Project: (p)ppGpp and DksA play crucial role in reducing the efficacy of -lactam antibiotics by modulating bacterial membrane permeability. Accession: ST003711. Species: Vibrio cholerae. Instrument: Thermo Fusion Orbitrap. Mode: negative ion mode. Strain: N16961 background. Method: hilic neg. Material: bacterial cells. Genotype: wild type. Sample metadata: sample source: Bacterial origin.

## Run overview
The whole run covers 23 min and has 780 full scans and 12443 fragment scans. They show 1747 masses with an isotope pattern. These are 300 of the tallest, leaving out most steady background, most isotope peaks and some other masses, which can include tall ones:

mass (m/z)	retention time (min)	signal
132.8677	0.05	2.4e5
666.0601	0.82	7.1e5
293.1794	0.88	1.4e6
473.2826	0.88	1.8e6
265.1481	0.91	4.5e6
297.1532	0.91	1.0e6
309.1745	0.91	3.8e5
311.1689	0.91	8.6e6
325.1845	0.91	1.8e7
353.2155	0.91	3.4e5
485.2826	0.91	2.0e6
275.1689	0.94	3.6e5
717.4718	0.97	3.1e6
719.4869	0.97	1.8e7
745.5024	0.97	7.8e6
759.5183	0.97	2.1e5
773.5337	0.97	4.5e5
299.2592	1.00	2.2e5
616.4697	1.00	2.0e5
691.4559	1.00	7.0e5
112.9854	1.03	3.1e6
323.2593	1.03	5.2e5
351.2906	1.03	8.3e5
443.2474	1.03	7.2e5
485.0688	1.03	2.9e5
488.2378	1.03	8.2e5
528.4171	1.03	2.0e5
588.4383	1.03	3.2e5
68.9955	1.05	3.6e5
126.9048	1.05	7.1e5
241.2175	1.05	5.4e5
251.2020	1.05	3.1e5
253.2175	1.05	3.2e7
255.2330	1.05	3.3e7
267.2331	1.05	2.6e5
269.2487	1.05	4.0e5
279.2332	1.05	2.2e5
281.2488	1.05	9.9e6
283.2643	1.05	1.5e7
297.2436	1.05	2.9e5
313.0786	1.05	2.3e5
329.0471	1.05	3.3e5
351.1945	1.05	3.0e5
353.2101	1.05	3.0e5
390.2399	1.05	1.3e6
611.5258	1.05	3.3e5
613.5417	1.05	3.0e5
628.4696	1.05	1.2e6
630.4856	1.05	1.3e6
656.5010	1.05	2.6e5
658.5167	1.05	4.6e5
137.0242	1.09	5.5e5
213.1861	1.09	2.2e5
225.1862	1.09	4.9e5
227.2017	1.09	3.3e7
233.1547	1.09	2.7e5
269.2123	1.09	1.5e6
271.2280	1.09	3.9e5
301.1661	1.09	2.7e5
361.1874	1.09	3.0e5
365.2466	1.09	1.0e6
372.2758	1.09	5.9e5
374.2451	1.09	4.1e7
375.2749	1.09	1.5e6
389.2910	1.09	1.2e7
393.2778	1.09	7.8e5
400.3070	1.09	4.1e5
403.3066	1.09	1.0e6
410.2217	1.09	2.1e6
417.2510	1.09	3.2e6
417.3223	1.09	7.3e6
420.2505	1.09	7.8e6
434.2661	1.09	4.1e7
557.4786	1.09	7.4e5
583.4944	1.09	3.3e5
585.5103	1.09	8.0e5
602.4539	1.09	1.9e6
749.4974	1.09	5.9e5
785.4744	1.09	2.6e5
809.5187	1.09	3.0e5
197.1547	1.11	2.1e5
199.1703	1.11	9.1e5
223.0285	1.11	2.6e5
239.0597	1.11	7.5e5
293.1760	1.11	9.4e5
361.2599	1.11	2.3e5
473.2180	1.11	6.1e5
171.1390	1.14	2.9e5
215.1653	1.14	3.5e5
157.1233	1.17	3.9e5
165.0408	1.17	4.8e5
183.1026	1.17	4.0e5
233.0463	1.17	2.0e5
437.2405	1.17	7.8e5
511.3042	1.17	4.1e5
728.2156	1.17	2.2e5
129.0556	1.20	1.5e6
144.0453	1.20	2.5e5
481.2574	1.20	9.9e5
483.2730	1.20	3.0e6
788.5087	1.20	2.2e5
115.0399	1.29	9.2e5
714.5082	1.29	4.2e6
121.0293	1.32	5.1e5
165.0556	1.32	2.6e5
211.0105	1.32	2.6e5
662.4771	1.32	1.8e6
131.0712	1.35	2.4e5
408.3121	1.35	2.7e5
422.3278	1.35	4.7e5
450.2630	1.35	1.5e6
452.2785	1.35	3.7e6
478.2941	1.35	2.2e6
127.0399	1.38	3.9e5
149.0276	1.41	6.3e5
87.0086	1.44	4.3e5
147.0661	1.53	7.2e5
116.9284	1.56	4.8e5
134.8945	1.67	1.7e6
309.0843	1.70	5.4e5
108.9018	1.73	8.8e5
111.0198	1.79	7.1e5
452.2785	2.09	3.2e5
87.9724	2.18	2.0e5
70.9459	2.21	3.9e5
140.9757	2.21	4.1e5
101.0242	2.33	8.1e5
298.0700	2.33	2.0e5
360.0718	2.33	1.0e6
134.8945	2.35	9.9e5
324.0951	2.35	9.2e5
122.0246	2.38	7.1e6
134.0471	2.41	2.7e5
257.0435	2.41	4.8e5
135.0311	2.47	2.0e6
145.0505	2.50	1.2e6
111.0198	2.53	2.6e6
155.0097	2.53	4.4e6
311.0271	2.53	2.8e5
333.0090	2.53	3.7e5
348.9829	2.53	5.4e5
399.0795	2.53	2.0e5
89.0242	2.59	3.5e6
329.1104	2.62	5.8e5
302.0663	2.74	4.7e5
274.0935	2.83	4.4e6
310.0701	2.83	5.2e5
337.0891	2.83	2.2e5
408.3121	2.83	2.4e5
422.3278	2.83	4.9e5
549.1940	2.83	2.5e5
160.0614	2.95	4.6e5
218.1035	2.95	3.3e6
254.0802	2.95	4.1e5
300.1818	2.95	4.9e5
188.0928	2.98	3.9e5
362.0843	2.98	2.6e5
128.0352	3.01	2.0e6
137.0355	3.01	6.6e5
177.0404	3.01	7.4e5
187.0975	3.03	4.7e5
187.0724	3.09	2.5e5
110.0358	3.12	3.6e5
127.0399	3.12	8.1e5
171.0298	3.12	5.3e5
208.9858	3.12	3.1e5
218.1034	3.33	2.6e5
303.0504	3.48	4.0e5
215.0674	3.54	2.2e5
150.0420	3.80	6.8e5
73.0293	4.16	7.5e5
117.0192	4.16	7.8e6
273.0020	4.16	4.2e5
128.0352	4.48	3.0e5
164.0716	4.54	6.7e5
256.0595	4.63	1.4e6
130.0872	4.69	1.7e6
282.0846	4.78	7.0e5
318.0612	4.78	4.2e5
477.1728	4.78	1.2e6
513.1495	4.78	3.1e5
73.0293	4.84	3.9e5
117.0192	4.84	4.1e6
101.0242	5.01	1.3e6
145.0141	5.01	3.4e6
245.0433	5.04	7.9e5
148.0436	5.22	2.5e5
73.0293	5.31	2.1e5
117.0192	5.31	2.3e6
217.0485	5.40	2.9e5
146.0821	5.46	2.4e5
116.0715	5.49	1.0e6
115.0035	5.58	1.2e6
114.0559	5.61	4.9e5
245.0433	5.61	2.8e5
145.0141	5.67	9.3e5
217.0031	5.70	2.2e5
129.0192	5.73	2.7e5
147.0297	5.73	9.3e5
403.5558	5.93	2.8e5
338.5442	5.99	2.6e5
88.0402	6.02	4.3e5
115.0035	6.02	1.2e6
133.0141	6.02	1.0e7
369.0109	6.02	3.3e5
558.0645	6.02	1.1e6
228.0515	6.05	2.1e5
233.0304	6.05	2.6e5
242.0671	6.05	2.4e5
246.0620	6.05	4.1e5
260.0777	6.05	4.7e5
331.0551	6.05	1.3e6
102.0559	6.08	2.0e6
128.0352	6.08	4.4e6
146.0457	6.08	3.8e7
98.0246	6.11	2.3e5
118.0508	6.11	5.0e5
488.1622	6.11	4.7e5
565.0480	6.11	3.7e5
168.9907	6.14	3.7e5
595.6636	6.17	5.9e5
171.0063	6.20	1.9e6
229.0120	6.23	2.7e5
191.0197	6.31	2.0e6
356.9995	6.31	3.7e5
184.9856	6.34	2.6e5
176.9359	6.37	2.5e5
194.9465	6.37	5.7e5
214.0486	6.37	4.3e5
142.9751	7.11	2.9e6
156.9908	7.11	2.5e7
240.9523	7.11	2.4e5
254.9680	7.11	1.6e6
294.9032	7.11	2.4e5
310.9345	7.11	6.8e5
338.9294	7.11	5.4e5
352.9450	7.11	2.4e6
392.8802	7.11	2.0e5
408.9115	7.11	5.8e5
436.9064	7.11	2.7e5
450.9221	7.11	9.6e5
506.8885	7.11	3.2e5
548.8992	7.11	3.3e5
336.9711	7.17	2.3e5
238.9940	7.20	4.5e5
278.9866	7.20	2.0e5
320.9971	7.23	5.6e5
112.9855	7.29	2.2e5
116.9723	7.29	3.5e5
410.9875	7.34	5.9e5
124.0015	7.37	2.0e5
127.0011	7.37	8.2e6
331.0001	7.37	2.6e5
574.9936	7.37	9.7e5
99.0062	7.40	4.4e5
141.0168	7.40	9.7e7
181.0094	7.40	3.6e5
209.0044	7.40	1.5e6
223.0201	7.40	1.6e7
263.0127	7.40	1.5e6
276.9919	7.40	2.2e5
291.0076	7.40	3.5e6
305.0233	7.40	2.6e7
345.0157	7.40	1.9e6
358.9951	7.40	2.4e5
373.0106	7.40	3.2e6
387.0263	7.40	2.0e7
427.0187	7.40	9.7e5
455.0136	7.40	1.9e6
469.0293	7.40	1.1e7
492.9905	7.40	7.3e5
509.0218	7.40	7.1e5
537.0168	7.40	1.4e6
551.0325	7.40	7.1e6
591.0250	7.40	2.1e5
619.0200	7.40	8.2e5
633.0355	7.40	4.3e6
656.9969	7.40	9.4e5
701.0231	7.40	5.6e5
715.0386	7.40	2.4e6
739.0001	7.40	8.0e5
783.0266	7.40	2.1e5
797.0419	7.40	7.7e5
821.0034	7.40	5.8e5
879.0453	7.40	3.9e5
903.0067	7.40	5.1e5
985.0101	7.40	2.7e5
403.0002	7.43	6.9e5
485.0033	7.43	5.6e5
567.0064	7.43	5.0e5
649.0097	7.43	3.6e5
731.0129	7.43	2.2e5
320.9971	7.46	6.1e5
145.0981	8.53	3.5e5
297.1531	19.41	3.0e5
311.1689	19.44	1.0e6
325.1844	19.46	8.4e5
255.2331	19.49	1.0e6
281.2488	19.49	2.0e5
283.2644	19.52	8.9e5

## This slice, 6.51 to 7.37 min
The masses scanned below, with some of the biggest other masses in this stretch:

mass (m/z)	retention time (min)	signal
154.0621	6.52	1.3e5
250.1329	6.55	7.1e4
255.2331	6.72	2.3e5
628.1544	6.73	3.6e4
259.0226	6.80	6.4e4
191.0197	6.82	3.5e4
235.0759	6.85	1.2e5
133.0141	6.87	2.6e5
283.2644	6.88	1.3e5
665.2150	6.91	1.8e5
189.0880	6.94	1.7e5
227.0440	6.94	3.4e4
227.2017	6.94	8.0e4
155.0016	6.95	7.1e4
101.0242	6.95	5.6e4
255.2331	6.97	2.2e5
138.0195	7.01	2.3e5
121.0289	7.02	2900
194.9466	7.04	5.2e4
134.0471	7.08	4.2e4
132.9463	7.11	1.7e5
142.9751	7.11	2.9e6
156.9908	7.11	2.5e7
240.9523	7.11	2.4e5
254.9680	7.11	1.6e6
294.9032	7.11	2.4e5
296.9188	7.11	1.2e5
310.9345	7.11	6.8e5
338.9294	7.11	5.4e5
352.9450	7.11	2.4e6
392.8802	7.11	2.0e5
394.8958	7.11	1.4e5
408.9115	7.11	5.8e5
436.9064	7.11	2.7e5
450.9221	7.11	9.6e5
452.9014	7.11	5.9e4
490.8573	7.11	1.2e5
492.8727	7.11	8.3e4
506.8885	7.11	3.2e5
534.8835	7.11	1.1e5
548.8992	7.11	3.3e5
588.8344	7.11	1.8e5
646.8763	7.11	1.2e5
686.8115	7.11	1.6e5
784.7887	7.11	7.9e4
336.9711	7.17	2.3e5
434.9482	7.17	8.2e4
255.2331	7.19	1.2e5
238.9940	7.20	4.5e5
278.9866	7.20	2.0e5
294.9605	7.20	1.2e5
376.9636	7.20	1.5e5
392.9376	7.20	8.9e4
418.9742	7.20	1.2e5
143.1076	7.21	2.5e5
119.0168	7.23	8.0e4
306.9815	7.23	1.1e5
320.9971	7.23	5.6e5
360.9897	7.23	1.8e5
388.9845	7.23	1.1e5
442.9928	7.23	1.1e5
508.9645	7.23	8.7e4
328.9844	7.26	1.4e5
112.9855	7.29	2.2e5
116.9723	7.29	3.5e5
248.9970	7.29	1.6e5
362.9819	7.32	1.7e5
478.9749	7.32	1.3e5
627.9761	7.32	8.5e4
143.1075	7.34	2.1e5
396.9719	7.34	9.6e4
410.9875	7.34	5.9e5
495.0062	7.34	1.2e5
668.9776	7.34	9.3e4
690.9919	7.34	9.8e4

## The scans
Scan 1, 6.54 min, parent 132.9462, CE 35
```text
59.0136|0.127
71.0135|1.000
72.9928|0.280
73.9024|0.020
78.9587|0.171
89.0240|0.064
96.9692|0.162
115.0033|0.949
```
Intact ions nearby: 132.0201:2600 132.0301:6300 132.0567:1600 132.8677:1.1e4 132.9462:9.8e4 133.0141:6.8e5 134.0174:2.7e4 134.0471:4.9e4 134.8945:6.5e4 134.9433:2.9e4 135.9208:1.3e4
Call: No confident match or formula. The spectrum may be mixed.

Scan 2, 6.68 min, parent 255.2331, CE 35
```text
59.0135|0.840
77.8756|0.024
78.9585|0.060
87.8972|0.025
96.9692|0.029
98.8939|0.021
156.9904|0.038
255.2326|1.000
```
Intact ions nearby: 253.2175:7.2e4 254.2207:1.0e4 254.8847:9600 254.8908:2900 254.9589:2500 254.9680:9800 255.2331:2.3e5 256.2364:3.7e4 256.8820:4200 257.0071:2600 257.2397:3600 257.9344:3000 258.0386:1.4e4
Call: Ion C16H31O2-, likely [M-H]- of C16H32O2; structure open. (p = 0.96).
Possible structures for C16H32O2 [M-H]- (probability): Palmitic acid, CCCCCCCCCCCCCCCC(=O)O (0.45) | Tetradecyl acetate, CCCCCCCCCCCCCCOC(C)=O (0.05) | 3,13-dimethyltetradecanoic acid, CC(C)CCCCCCCCCC(C)CC(=O)O (0.04) | something else (0.46)
Peaks: 255.2326 precursor | 59.0135 C2H3O2-

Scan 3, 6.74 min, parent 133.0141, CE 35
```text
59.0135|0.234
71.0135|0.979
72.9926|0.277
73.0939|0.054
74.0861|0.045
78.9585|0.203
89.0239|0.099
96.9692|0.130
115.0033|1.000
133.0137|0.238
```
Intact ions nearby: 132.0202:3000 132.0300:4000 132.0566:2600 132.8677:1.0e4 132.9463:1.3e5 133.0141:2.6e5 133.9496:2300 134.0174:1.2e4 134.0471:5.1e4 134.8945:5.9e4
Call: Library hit: Malic acid; C4H6O5; [M-H]-; O=C(O)CC(O)C(=O)O. Compound class: Organic acids and derivatives / Hydroxy acids and derivatives.
Peaks: 133.0137 precursor | 115.0033 C4H3O4- loss of H2O | 89.0239 C3H5O3- loss of CO2 | 72.9926 C2HO3- loss of C2H4O2 | 71.0135 C3H3O2- loss of CH2O3 | 59.0135 C2H3O2- acetate or sugar cross-ring ion

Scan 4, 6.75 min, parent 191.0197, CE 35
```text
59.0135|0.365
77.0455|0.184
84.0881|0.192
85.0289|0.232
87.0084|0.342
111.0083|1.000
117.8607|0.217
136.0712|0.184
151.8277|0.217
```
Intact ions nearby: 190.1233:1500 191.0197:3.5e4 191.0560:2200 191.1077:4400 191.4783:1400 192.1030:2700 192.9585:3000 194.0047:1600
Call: Ion formula C6H7O7-; adduct and structure open. (p = 1.00).
Peaks: 111.0083 C5H3O3- loss of CH4O4 | 87.0084 C3H3O3- | 85.0289 C4H5O2- | 59.0135 C2H3O2-

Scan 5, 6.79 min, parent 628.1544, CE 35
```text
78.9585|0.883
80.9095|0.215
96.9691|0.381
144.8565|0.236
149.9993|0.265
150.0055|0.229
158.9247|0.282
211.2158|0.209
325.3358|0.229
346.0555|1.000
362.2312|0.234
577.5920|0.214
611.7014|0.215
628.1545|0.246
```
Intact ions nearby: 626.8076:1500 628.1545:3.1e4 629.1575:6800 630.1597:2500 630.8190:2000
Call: Ion C19H32N7O13P2-, likely [M-H]- of C19H33N7O13P2; structure open. (p = 0.90). Likely class: Purine nucleotides. This scan alone may not settle the call.
Peaks: 628.1545 precursor | 96.9691 H2O4P- | 78.9585 O3P-

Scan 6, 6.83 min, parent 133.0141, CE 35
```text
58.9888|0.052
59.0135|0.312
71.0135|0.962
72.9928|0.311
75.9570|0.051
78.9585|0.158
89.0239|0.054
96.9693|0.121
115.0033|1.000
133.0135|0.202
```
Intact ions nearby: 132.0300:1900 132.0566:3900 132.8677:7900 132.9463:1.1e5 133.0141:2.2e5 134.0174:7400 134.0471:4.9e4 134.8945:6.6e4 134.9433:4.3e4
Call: Putatively Malic acid (C4H6O5, [M-H]-): O=C(O)CC(O)C(=O)O.
Peaks: 133.0135 precursor | 115.0033 C4H3O4- loss of H2O | 89.0239 C3H5O3- loss of CO2 | 72.9928 C2HO3- loss of C2H4O2 | 71.0135 C3H3O2- loss of CH2O3 | 59.0135 C2H3O2- acetate or sugar cross-ring ion

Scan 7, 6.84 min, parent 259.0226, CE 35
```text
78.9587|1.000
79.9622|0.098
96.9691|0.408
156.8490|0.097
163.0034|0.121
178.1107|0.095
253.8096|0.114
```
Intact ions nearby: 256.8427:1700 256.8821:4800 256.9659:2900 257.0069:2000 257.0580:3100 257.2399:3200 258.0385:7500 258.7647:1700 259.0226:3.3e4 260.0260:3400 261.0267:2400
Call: Ion C6H12O9P-, likely [M-H]- of C6H13O9P; structure open. (p = 0.99).
Possible structures for C6H13O9P [M-H]- (probability): fructose 1-phosphate, O=C(COP(=O)(O)O)C(O)C(O)C(O)CO (0.11) | Glucose 6-phosphate, O=P(O)(O)OCC1OC(O)C(O)C(O)C1O (0.09) | something else (0.80)
Peaks: 96.9691 H2O4P- | 78.9587 O3P-

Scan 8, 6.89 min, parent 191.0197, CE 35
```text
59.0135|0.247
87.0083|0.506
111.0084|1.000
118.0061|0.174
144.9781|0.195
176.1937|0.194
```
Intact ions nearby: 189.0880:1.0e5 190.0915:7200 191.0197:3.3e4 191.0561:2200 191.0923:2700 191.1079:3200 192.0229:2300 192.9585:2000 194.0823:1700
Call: Ion formula C6H7O7-; adduct and structure open. (p = 1.00).
Peaks: 144.9781 C4HO6- loss of C2H6O | 111.0084 C5H3O3- loss of CH4O4 | 87.0083 C3H3O3- | 59.0135 C2H3O2-

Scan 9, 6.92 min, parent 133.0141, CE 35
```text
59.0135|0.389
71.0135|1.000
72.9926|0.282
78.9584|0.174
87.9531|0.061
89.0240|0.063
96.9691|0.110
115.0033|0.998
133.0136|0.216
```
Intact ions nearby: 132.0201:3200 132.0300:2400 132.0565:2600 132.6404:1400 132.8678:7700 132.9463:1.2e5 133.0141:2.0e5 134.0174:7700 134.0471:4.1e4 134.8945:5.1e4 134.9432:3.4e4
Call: Putatively Malic acid (C4H6O5, [M-H]-): O=C(O)CC(O)C(=O)O.
Peaks: 133.0136 precursor | 115.0033 C4H3O4- loss of H2O | 89.0240 C3H5O3- loss of CO2 | 72.9926 C2HO3- loss of C2H4O2 | 71.0135 C3H3O2- loss of CH2O3 | 59.0135 C2H3O2- acetate or sugar cross-ring ion

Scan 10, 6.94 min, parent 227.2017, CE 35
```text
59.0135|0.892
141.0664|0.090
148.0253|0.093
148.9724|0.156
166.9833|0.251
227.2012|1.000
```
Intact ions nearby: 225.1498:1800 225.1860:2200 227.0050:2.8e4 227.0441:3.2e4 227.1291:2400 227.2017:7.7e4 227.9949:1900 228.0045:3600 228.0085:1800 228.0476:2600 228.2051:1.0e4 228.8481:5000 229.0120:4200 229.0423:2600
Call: Ion C14H27O2-, likely [M-H]- of C14H28O2; structure open. (p = 0.93). Likely class: Fatty Acyls.
Possible structures for C14H28O2 [M-H]- (probability): Dodecyl acetate, CCCCCCCCCCCCOC(C)=O (0.11) | Myristic acid, CCCCCCCCCCCCCC(=O)O (0.10) | something else (0.79)
Peaks: 227.2012 precursor | 59.0135 C2H3O2-

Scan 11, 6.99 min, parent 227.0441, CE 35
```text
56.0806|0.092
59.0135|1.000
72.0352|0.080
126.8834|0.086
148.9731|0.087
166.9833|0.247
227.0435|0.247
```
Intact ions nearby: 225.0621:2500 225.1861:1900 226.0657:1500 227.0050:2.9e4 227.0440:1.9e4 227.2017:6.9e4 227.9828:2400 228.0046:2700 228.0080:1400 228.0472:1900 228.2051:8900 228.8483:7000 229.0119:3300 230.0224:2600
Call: Candidate ion formulas, none certain: C5H12N2O6P-, score 0.13. The spectrum may be mixed.

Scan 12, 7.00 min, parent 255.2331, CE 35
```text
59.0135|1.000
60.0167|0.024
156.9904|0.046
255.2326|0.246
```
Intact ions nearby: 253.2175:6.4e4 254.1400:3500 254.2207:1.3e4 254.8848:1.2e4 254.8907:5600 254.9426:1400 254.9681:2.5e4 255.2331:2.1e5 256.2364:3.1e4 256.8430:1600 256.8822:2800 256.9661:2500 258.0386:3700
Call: Ion C16H31O2-, likely [M-H]- of C16H32O2; structure open. (p = 0.94). Likely class: Fatty Acyls.
Peaks: 255.2326 precursor | 59.0135 C2H3O2-

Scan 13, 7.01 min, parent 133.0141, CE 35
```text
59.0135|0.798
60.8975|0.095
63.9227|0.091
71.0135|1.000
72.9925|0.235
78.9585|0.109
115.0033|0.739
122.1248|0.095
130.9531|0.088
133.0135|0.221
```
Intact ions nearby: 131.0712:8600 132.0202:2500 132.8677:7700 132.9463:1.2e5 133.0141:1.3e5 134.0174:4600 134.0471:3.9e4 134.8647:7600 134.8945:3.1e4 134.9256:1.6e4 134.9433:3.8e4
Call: Ion formula C4H5O5-; adduct and structure open. (p = 1.00).
Peaks: 133.0135 precursor | 115.0033 C4H3O4- loss of H2O | 72.9925 C2HO3- loss of C2H4O2 | 71.0135 C3H3O2- loss of CH2O3 | 59.0135 C2H3O2- loss of C2H2O3

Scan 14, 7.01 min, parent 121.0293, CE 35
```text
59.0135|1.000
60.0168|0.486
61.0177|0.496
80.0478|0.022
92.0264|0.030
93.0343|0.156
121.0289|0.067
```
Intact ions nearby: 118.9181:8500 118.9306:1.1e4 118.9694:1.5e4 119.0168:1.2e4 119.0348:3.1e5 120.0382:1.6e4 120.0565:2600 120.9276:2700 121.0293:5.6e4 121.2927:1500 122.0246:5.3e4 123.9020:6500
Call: Ion C7H5O2-, likely [M-H]- of C7H6O2; structure open.

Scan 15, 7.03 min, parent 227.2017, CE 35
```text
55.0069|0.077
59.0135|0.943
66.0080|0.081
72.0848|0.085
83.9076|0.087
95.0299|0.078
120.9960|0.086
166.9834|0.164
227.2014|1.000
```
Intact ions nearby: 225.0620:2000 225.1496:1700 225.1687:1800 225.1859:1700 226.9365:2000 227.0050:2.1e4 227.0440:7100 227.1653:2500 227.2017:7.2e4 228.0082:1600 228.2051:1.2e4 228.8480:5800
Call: Ion C14H27O2-, likely [M-H]- of C14H28O2; structure open. (p = 0.95).
Possible structures for C14H28O2 [M-H]- (probability): Dodecyl acetate, CCCCCCCCCCCCOC(C)=O (0.25) | something else (0.75)
Peaks: 227.2014 precursor | 59.0135 C2H3O2-

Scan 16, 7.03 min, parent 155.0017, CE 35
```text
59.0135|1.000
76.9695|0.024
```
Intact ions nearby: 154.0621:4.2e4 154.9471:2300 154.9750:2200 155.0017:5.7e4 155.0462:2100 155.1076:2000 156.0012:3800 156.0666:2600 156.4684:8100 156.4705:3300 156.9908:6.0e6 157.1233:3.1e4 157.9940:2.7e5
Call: Best ion formula, uncertain: C3H7O5S-. The call may need more than this one scan. (p = 0.80).
Possible structures for C3H8O5S [M-H]- (probability): LLQ, O=S(=O)(O)CC(O)CO (0.45) | 2,2-dihydroxypropane-1-sulfonic acid, CC(O)(O)CS(=O)(=O)O (0.03) | something else (0.52)
Peaks: 59.0135 C2H3O2- loss of CH4O3S

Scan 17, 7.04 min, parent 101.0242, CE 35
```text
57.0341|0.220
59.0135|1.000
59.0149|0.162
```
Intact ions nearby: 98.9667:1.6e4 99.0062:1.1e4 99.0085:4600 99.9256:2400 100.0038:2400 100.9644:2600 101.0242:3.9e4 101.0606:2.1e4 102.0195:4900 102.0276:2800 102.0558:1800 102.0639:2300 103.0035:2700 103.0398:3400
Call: Best ion formula, uncertain: C4H5O3-. (p = 0.62).
Peaks: 59.0135 C2H3O2- loss of C2H2O | 57.0341 C3H5O- loss of CO2

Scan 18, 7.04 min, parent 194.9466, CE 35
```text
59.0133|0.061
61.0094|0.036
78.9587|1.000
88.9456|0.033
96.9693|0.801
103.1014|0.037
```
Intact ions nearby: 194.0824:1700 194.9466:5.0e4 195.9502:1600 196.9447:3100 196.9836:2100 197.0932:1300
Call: Likely salt cluster ion: C2H5O6PK-. (p = 0.93)

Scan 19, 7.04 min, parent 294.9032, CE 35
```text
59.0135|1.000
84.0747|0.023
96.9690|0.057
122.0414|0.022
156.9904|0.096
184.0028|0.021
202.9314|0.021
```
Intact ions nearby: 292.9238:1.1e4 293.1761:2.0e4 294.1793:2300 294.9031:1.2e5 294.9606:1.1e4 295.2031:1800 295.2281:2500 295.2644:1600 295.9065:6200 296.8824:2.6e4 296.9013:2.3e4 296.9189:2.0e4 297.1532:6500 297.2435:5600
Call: Likely salt cluster ion: C4H6O8ClK2-. (p = 0.97)

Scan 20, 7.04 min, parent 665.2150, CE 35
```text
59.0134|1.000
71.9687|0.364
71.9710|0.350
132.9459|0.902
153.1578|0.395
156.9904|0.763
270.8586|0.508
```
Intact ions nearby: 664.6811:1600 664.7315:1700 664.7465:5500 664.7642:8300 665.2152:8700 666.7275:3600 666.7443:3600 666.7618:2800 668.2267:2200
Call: Best ion formula, uncertain: C24H41O21-. Much of the strong signal is not assigned to this ion. The spectrum may be mixed.

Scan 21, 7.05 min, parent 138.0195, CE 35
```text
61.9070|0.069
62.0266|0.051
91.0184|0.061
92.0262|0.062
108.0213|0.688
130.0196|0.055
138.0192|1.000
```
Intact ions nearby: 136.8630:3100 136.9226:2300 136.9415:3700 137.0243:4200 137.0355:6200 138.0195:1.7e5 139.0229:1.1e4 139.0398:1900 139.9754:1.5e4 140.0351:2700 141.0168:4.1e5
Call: Ion C6H4NO3-, likely [M-H]- of C6H5NO3; structure open.

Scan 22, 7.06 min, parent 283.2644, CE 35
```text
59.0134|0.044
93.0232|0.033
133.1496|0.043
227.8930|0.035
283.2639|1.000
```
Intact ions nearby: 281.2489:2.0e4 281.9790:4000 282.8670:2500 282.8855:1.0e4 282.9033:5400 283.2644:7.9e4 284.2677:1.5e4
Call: Ion formula C18H35O2-; adduct and structure open.

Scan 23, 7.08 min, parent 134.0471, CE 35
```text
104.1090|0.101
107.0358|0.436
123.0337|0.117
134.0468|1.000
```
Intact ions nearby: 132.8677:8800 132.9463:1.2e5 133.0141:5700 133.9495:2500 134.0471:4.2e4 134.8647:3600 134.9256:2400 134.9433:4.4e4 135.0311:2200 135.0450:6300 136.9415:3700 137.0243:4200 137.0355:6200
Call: Ion formula C5H4N5-; adduct and structure open. (p = 1.00).
Peaks: 134.0468 precursor | 107.0358 C4H3N4- loss of HCN

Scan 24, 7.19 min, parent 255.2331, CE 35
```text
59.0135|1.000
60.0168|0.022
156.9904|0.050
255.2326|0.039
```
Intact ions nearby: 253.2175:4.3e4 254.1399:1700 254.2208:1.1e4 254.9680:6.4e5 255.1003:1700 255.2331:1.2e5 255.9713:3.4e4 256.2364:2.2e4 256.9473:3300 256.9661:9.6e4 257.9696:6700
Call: Ion C16H31O2-, likely [M-H]- of C16H32O2; structure open. (p = 0.94). Likely class: Fatty Acyls.
Peaks: 255.2326 precursor | 59.0135 C2H3O2-

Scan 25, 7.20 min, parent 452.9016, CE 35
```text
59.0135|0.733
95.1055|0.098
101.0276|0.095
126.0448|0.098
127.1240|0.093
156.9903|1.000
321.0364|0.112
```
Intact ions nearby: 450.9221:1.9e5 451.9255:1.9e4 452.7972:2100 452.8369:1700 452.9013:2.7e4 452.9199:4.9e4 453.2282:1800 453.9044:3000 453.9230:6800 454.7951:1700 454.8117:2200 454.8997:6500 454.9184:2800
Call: Unknown. The spectrum may be mixed.

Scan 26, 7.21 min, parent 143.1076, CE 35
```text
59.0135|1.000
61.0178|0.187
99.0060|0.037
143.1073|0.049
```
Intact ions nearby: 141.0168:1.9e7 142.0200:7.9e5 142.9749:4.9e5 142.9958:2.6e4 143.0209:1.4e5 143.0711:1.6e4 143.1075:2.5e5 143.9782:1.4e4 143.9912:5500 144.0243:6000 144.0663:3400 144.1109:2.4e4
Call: Ion C8H15O2-, likely [M-H]- of C8H16O2; structure open. (p = 0.92).
Possible structures for C8H16O2 [M-H]- (probability): Hexyl acetate, CCCCCCOC(C)=O (0.26) | something else (0.74)
Peaks: 143.1073 precursor | 59.0135 C2H3O2- loss of C6H12

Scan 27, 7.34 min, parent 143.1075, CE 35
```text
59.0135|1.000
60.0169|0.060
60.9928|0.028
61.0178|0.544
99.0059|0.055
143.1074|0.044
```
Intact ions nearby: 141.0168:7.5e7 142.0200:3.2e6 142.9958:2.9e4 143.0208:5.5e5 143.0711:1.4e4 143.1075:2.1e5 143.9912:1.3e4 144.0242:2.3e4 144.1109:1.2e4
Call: Best ion formula, uncertain: C8H15O2-. (p = 0.62) The spectrum may be mixed.
Peaks: 143.1074 precursor | 59.0135 C2H3O2- loss of C6H12

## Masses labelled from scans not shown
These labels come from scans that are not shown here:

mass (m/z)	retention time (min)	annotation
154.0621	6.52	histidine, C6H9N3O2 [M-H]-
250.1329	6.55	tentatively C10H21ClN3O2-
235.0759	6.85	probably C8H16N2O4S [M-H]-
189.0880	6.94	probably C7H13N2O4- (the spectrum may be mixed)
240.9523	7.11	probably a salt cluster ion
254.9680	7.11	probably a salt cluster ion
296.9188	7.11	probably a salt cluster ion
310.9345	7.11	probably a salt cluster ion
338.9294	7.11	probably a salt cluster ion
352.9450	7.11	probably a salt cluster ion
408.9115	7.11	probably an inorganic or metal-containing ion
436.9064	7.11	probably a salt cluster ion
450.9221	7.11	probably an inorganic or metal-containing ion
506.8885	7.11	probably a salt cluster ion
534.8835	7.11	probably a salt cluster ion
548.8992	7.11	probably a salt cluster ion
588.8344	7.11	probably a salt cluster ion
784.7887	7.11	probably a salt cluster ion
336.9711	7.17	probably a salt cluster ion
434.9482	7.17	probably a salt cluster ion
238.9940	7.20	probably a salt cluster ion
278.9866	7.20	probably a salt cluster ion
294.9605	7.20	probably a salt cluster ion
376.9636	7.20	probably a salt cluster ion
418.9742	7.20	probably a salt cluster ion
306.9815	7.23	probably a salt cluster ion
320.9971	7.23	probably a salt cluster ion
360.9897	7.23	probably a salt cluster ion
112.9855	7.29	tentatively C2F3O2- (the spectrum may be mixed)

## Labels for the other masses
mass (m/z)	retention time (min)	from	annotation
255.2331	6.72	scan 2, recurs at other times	probably C16H32O2 [M-H]- (perhaps background, or a peak's tail)
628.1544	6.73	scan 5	probably C19H33N7O13P2 [M-H]-
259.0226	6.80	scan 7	probably C6H13O9P [M-H]-
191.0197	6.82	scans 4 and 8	C6H7O7-
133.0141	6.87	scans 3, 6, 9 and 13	putatively Malic acid, C4H6O5 [M-H]-
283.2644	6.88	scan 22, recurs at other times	probably C18H35O2- (perhaps background, or a peak's tail)
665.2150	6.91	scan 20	tentatively C24H41O21- (the spectrum may be mixed)
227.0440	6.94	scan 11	unknown
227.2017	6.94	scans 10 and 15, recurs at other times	probably C14H28O2 [M-H]- (perhaps background, or a peak's tail)
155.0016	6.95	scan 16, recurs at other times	tentatively C3H7O5S- (perhaps background, or a peak's tail)
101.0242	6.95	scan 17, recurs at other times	tentatively C4H5O3- (perhaps background, or a peak's tail)
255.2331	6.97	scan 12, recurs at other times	probably C16H32O2 [M-H]- (perhaps background, or a peak's tail)
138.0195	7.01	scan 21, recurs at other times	probably C6H5NO3 [M-H]- (perhaps background, or a peak's tail)
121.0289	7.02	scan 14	probably C7H6O2 [M-H]-
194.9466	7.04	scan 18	probably a salt cluster ion
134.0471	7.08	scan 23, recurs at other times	C5H4N5- (perhaps background, or a peak's tail)
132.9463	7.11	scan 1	unknown
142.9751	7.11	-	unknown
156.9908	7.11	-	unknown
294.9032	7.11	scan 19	probably a salt cluster ion
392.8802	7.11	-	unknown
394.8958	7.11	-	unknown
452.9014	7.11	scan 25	unknown
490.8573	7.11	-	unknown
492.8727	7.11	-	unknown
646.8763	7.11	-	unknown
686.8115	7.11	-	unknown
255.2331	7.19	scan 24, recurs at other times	probably C16H32O2 [M-H]- (perhaps background, or a peak's tail)
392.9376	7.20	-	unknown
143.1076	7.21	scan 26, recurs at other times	probably C8H16O2 [M-H]- (perhaps background, or a peak's tail)
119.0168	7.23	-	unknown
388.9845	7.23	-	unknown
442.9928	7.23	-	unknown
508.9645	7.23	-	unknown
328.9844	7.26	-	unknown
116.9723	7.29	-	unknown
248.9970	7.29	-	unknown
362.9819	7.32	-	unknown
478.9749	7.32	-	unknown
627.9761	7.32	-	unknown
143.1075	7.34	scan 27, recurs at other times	tentatively C8H15O2- (the spectrum may be mixed) (perhaps background, or a peak's tail)
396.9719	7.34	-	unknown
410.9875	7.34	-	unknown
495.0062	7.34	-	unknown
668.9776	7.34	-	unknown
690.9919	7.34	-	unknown